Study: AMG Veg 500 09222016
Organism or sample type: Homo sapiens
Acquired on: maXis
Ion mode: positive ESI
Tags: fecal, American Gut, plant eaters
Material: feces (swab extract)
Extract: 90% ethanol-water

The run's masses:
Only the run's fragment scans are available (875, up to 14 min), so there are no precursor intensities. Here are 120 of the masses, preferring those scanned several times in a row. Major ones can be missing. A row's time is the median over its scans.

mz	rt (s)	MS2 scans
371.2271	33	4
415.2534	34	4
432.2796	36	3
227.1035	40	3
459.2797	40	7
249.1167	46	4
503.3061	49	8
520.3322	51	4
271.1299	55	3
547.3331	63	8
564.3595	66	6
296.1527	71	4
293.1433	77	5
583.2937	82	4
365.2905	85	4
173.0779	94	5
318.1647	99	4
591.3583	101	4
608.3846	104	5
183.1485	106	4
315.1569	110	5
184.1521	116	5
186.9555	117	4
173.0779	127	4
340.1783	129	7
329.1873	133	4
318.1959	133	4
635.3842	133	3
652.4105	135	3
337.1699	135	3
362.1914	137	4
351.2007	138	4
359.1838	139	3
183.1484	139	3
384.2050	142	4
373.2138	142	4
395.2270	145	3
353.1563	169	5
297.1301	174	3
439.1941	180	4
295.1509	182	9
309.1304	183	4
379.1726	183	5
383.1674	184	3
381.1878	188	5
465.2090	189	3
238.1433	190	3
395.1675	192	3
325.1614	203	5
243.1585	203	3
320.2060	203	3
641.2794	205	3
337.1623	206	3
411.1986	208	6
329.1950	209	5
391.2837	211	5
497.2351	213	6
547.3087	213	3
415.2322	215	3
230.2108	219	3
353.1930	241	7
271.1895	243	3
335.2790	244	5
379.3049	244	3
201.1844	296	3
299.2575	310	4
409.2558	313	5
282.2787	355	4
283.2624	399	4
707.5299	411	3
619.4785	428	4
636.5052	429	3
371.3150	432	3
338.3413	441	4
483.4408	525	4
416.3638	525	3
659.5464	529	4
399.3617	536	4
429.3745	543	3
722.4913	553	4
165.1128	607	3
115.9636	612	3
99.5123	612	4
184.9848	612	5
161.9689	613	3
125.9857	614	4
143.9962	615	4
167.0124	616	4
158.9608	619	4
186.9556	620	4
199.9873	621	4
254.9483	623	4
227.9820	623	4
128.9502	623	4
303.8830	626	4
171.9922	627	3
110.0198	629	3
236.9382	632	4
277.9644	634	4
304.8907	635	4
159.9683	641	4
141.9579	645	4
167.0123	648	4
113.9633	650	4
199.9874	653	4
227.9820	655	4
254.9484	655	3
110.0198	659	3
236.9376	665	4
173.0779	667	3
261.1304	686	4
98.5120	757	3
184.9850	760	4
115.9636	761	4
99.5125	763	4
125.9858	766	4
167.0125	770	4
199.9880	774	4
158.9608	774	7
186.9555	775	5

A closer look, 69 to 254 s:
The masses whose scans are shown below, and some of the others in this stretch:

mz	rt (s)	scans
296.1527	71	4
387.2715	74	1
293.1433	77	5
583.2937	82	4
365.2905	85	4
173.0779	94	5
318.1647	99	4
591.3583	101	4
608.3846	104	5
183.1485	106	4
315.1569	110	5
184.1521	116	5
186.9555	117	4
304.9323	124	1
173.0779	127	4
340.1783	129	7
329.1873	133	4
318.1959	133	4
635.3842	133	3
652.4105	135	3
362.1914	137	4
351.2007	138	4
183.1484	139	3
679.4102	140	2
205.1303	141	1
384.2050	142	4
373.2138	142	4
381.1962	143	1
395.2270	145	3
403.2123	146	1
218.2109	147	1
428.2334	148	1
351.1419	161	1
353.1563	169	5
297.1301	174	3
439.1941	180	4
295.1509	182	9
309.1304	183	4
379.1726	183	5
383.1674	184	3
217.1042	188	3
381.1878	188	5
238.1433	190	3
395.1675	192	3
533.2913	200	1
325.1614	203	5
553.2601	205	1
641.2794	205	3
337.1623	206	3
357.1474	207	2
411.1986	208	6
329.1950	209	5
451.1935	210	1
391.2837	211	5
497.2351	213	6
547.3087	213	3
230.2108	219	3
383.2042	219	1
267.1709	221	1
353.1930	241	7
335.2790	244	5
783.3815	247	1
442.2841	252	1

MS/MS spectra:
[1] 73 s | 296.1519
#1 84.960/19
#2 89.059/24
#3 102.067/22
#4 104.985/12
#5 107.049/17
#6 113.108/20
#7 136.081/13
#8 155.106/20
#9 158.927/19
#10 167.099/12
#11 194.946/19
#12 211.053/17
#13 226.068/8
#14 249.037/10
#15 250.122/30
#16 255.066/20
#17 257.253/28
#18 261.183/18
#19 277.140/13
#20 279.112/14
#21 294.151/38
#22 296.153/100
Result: Small ions: 89.059 C4H9O2+. Possible markers: 89.059 (polyethylene glycol unit). Formula: undetermined. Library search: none.

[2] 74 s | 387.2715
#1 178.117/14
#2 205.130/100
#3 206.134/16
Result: Best ion formula, uncertain: C20H36N4NaO2+. This scan alone may not settle the call.
Annotated peaks:
  205.130: C10H18N2NaO+ (C10H18N2O lost)

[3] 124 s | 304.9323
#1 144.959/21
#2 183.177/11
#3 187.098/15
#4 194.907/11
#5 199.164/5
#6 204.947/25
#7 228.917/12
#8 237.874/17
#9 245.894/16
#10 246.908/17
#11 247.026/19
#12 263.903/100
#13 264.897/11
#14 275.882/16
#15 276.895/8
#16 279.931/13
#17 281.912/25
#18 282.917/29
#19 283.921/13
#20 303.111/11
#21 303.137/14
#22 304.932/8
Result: Likely inorganic or metal-containing ion.

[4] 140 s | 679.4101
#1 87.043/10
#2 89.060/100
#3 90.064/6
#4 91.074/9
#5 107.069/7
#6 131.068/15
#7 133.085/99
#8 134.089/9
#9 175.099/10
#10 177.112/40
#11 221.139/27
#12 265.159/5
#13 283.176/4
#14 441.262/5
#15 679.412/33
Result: Tentatively HO-PEG15-OH, OCCOCCOCCOCCOCCOCCOCCOCCOCCOCCOCCOCCOCCOCCOCCO (C30H62O16, [M+H]+). Likely class: Organooxygen compounds.
Possible structures for C30H62O16 [M+H]+ (probability):
  0.68 HO-PEG15-OH, OCCOCCOCCOCCOCCOCCOCCOCCOCCOCCOCCOCCOCCOCCOCCO
  0.32 other
Annotated peaks:
  87.043: C4H7O2+
  89.060: C4H9O2+
  133.085: C6H13O3+
  177.112: C8H17O4+
  265.159: C19H21O+
  283.176: C12H27O7+
  679.412: C30H63O16+ precursor

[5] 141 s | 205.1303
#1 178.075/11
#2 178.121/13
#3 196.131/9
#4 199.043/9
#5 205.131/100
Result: The ion is C10H18N2NaO+. This ion alone may not settle the call.

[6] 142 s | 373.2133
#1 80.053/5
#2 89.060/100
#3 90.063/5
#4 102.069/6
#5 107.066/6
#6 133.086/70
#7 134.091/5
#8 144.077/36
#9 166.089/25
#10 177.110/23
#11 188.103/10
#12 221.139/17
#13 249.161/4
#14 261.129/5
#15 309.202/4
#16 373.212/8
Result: Reads as magnesium adduct ion (MgC11H33N4O8+).

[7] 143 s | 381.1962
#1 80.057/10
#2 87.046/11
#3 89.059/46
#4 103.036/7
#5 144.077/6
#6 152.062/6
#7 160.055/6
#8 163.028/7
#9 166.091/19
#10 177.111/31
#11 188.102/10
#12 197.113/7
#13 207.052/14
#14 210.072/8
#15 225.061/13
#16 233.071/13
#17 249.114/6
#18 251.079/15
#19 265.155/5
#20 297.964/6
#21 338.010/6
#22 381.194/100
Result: Small ions: 89.059 C4H9O2+. Possible markers: 89.059 (polyethylene glycol unit). Formula: undetermined. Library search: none.

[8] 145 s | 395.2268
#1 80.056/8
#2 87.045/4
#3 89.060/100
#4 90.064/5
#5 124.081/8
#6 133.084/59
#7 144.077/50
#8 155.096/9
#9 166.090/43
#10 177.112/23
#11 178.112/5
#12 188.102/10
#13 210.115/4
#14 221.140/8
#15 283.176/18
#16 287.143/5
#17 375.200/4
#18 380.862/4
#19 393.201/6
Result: Best ion formula, uncertain: C18H35O9+. This scan alone may not settle the call.
Annotated peaks:
  89.060: C4H9O2+
  177.112: C8H17O4+
  283.176: C12H27O7+ (C6H8O2 lost)

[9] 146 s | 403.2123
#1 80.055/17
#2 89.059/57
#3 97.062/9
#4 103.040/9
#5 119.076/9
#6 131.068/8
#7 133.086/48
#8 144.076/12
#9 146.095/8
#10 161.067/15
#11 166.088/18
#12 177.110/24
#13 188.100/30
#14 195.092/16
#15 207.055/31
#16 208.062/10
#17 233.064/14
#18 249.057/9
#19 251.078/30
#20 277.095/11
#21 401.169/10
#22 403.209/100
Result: Best ion formula, uncertain: C23H31O6+. This scan alone may not settle the call. Some main peaks are unassigned, so the spectrum may be mixed.

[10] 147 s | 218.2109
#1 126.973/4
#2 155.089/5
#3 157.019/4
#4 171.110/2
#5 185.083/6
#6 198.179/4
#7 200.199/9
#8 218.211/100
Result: Best ion formula, uncertain: C12H28NO2+. This scan alone may not settle the call.

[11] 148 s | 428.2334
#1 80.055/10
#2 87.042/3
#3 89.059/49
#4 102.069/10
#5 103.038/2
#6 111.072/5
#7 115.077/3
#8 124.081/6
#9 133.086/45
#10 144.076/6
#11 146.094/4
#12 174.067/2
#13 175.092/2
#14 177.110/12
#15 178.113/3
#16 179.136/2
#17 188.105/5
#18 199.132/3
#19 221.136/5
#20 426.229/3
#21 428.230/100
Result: Small ions: 144.076 C5H10N3O2+, 89.059 C4H9O2+. Possible markers: 89.059 (polyethylene glycol unit). Formula: undetermined. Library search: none.

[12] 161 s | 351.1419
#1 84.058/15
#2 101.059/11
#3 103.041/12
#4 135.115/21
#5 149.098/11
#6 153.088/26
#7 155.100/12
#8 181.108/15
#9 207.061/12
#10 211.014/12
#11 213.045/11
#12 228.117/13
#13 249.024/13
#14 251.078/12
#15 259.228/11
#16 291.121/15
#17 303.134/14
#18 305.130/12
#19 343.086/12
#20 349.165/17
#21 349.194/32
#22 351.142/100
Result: Mass differences fit C2H4O2 to 291.121. Formula: undetermined. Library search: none.

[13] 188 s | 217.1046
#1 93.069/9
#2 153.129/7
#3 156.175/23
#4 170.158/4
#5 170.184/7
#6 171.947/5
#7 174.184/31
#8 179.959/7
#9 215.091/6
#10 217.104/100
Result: Small ions: 93.069 C7H9+. Formula: undetermined. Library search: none.

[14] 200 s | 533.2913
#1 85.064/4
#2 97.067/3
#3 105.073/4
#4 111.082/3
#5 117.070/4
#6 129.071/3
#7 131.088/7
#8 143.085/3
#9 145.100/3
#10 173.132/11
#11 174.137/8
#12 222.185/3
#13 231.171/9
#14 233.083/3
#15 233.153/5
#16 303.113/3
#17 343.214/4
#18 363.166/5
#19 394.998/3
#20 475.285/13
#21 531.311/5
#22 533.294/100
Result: Small ions: 173.132 C13H17+, 145.100 C11H13+, 143.085 C11H11+, 117.070 C9H9+. Formula: undetermined. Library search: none.

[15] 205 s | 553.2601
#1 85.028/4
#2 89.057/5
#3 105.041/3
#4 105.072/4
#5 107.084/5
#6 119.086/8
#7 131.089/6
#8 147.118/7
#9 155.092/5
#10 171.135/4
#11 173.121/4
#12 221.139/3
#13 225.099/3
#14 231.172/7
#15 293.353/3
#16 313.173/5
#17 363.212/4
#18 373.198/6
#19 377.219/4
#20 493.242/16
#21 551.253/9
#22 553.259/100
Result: The ion is C26H42NaO11+. This scan alone may not settle the call.

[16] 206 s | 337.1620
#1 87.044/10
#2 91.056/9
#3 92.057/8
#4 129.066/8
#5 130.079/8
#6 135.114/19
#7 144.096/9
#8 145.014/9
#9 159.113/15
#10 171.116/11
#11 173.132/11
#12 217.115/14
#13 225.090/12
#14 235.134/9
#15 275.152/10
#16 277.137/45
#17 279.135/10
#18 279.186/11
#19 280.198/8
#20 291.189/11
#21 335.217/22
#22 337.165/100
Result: Small ions: 173.132 C13H17+, 171.116 C13H15+, 87.044 C4H7O2+. Formula: undetermined. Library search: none.

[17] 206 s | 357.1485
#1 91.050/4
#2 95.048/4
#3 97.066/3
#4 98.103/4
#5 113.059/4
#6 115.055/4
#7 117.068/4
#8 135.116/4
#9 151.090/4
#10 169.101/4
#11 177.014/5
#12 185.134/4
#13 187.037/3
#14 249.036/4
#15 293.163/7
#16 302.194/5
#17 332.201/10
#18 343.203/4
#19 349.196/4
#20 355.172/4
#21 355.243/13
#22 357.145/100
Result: Small ions: 169.101 C13H13+, 135.116 C10H15+. Formula: undetermined. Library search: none.

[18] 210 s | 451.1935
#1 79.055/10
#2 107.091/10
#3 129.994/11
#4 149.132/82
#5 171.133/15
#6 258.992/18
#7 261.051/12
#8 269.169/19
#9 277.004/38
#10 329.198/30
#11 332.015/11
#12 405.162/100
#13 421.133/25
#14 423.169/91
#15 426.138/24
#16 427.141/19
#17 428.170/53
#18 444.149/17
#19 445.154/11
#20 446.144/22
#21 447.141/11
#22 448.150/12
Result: Small ions: 149.132 C11H17+, 79.055 C6H7+. Formula: undetermined. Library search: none.

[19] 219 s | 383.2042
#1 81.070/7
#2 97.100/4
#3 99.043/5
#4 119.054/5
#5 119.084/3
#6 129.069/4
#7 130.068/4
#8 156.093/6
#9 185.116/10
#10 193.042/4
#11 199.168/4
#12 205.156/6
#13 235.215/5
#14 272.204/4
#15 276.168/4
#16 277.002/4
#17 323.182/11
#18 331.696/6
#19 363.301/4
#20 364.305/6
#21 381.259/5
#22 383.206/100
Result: Mass differences fit C2H4O2 to 323.182. Small ions: 129.069 C10H9+, 97.100 C7H13+, 81.070 C6H9+. Formula: undetermined. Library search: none.

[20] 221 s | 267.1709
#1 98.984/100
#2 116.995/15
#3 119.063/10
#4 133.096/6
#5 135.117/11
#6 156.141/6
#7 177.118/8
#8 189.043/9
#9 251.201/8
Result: Best ion formula, uncertain: C12H28O4P+.
Possible structures for C12H27O4P [M+H]+ (probability):
  0.30 Tributyl phosphate, CCCCOP(=O)(OCCCC)OCCCC
  0.70 other
Annotated peaks:
  98.984: H4O4P+ (C12H24 lost)
  135.117: C10H15+

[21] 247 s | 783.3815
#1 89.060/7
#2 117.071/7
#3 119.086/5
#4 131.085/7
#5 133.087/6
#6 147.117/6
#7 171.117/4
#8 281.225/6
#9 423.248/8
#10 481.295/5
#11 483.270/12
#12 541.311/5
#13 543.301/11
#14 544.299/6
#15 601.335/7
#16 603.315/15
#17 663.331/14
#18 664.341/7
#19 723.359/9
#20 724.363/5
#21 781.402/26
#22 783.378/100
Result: Mass differences fit C2H4O2 to 723.359, C6H12O6 to 603.315. Small ions: 171.117 C13H15+, 147.117 C11H15+, 131.085 C10H11+, 89.060 C4H9O2+. Possible markers: 89.060 (polyethylene glycol unit). Formula: undetermined. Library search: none.

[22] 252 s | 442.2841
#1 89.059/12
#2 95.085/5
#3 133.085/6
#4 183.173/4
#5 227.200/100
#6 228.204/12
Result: Small ions: 95.085 C7H11+, 89.059 C4H9O2+. Formula: undetermined. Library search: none.

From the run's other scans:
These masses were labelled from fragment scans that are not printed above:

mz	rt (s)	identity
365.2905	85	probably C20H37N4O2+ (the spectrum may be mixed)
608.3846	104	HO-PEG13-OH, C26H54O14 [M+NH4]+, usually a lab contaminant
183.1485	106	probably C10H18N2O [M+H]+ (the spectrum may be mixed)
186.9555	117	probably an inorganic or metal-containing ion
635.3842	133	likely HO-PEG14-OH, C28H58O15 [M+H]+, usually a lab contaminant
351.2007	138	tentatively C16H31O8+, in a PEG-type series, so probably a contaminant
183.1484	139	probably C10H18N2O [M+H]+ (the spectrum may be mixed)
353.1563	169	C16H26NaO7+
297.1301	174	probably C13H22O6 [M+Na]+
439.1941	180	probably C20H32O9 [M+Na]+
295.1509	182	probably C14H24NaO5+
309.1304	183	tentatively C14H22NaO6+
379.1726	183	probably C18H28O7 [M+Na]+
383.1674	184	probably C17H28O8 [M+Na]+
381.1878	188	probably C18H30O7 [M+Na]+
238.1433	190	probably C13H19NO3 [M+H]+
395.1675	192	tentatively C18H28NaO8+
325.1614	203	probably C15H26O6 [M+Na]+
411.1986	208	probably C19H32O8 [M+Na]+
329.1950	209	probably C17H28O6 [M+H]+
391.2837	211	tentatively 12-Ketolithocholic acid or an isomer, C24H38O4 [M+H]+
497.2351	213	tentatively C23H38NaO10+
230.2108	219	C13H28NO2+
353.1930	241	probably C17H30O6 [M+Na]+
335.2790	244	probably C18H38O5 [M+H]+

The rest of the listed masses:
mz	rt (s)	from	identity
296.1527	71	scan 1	unlabelled
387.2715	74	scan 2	tentatively C20H36N4NaO2+
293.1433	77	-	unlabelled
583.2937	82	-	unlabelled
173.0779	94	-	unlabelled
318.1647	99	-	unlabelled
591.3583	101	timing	probably [M+H]+ of the molecule that gives 608.3846 (HO-PEG13-OH), usually a lab contaminant
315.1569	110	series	probably a PEG-type polymer or detergent, in a series with steps of C2H4O
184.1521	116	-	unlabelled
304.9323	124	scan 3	probably an inorganic or metal-containing ion
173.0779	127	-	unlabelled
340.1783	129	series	probably a PEG-type polymer or detergent, in a series with steps of C2H4O
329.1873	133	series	probably a PEG-type polymer or detergent, in a series with steps of C2H4O
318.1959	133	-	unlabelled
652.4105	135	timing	probably [M+NH4]+ of the molecule that gives 635.3842 (likely HO-PEG14-OH), usually a lab contaminant
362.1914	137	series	probably a PEG-type polymer or detergent, in a series with steps of C2H4O
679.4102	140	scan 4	tentatively HO-PEG15-OH, C30H62O16 [M+H]+, usually a lab contaminant
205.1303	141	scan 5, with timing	probably [M+Na]+ of the molecule that gives 183.1484 (C10H18N2O)
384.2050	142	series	probably a PEG-type polymer or detergent, in a series with steps of C2H4O
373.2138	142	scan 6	probably a magnesium adduct ion, in a PEG-type series, so probably a contaminant
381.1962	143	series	probably a PEG-type polymer or detergent, in a series with steps of C2H4O
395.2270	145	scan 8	tentatively C18H35O9+, in a PEG-type series, so probably a contaminant
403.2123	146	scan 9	tentatively C23H31O6+ (the spectrum may be mixed), in a PEG-type series, so probably a contaminant
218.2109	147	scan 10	tentatively C12H28NO2+
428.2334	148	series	probably a PEG-type polymer or detergent, in a series with steps of C2H4O
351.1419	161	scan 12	unlabelled
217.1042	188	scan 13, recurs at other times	unlabelled (perhaps background, or a peak's tail)
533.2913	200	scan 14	unlabelled
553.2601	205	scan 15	probably C26H42NaO11+
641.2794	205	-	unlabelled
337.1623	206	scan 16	unlabelled
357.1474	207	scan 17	unlabelled
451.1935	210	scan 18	unlabelled
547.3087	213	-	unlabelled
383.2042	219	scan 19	unlabelled
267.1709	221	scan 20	tentatively C12H28O4P+
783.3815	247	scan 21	unlabelled
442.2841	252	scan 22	unlabelled

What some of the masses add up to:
- At 104 s, 2 masses probably come from one molecule, HO-PEG13-OH (C26H54O14), usually a lab contaminant: 608.3846 [M+NH4]+ and 591.3583 [M+H]+.
- At 133 s, 2 masses probably come from one molecule, likely HO-PEG14-OH (C28H58O15), usually a lab contaminant: 635.3842 [M+H]+ and 652.4105 [M+NH4]+.
- At 139 s, 2 masses probably come from one molecule, C10H18N2O: 183.1484 [M+H]+ and 205.1303 [M+Na]+.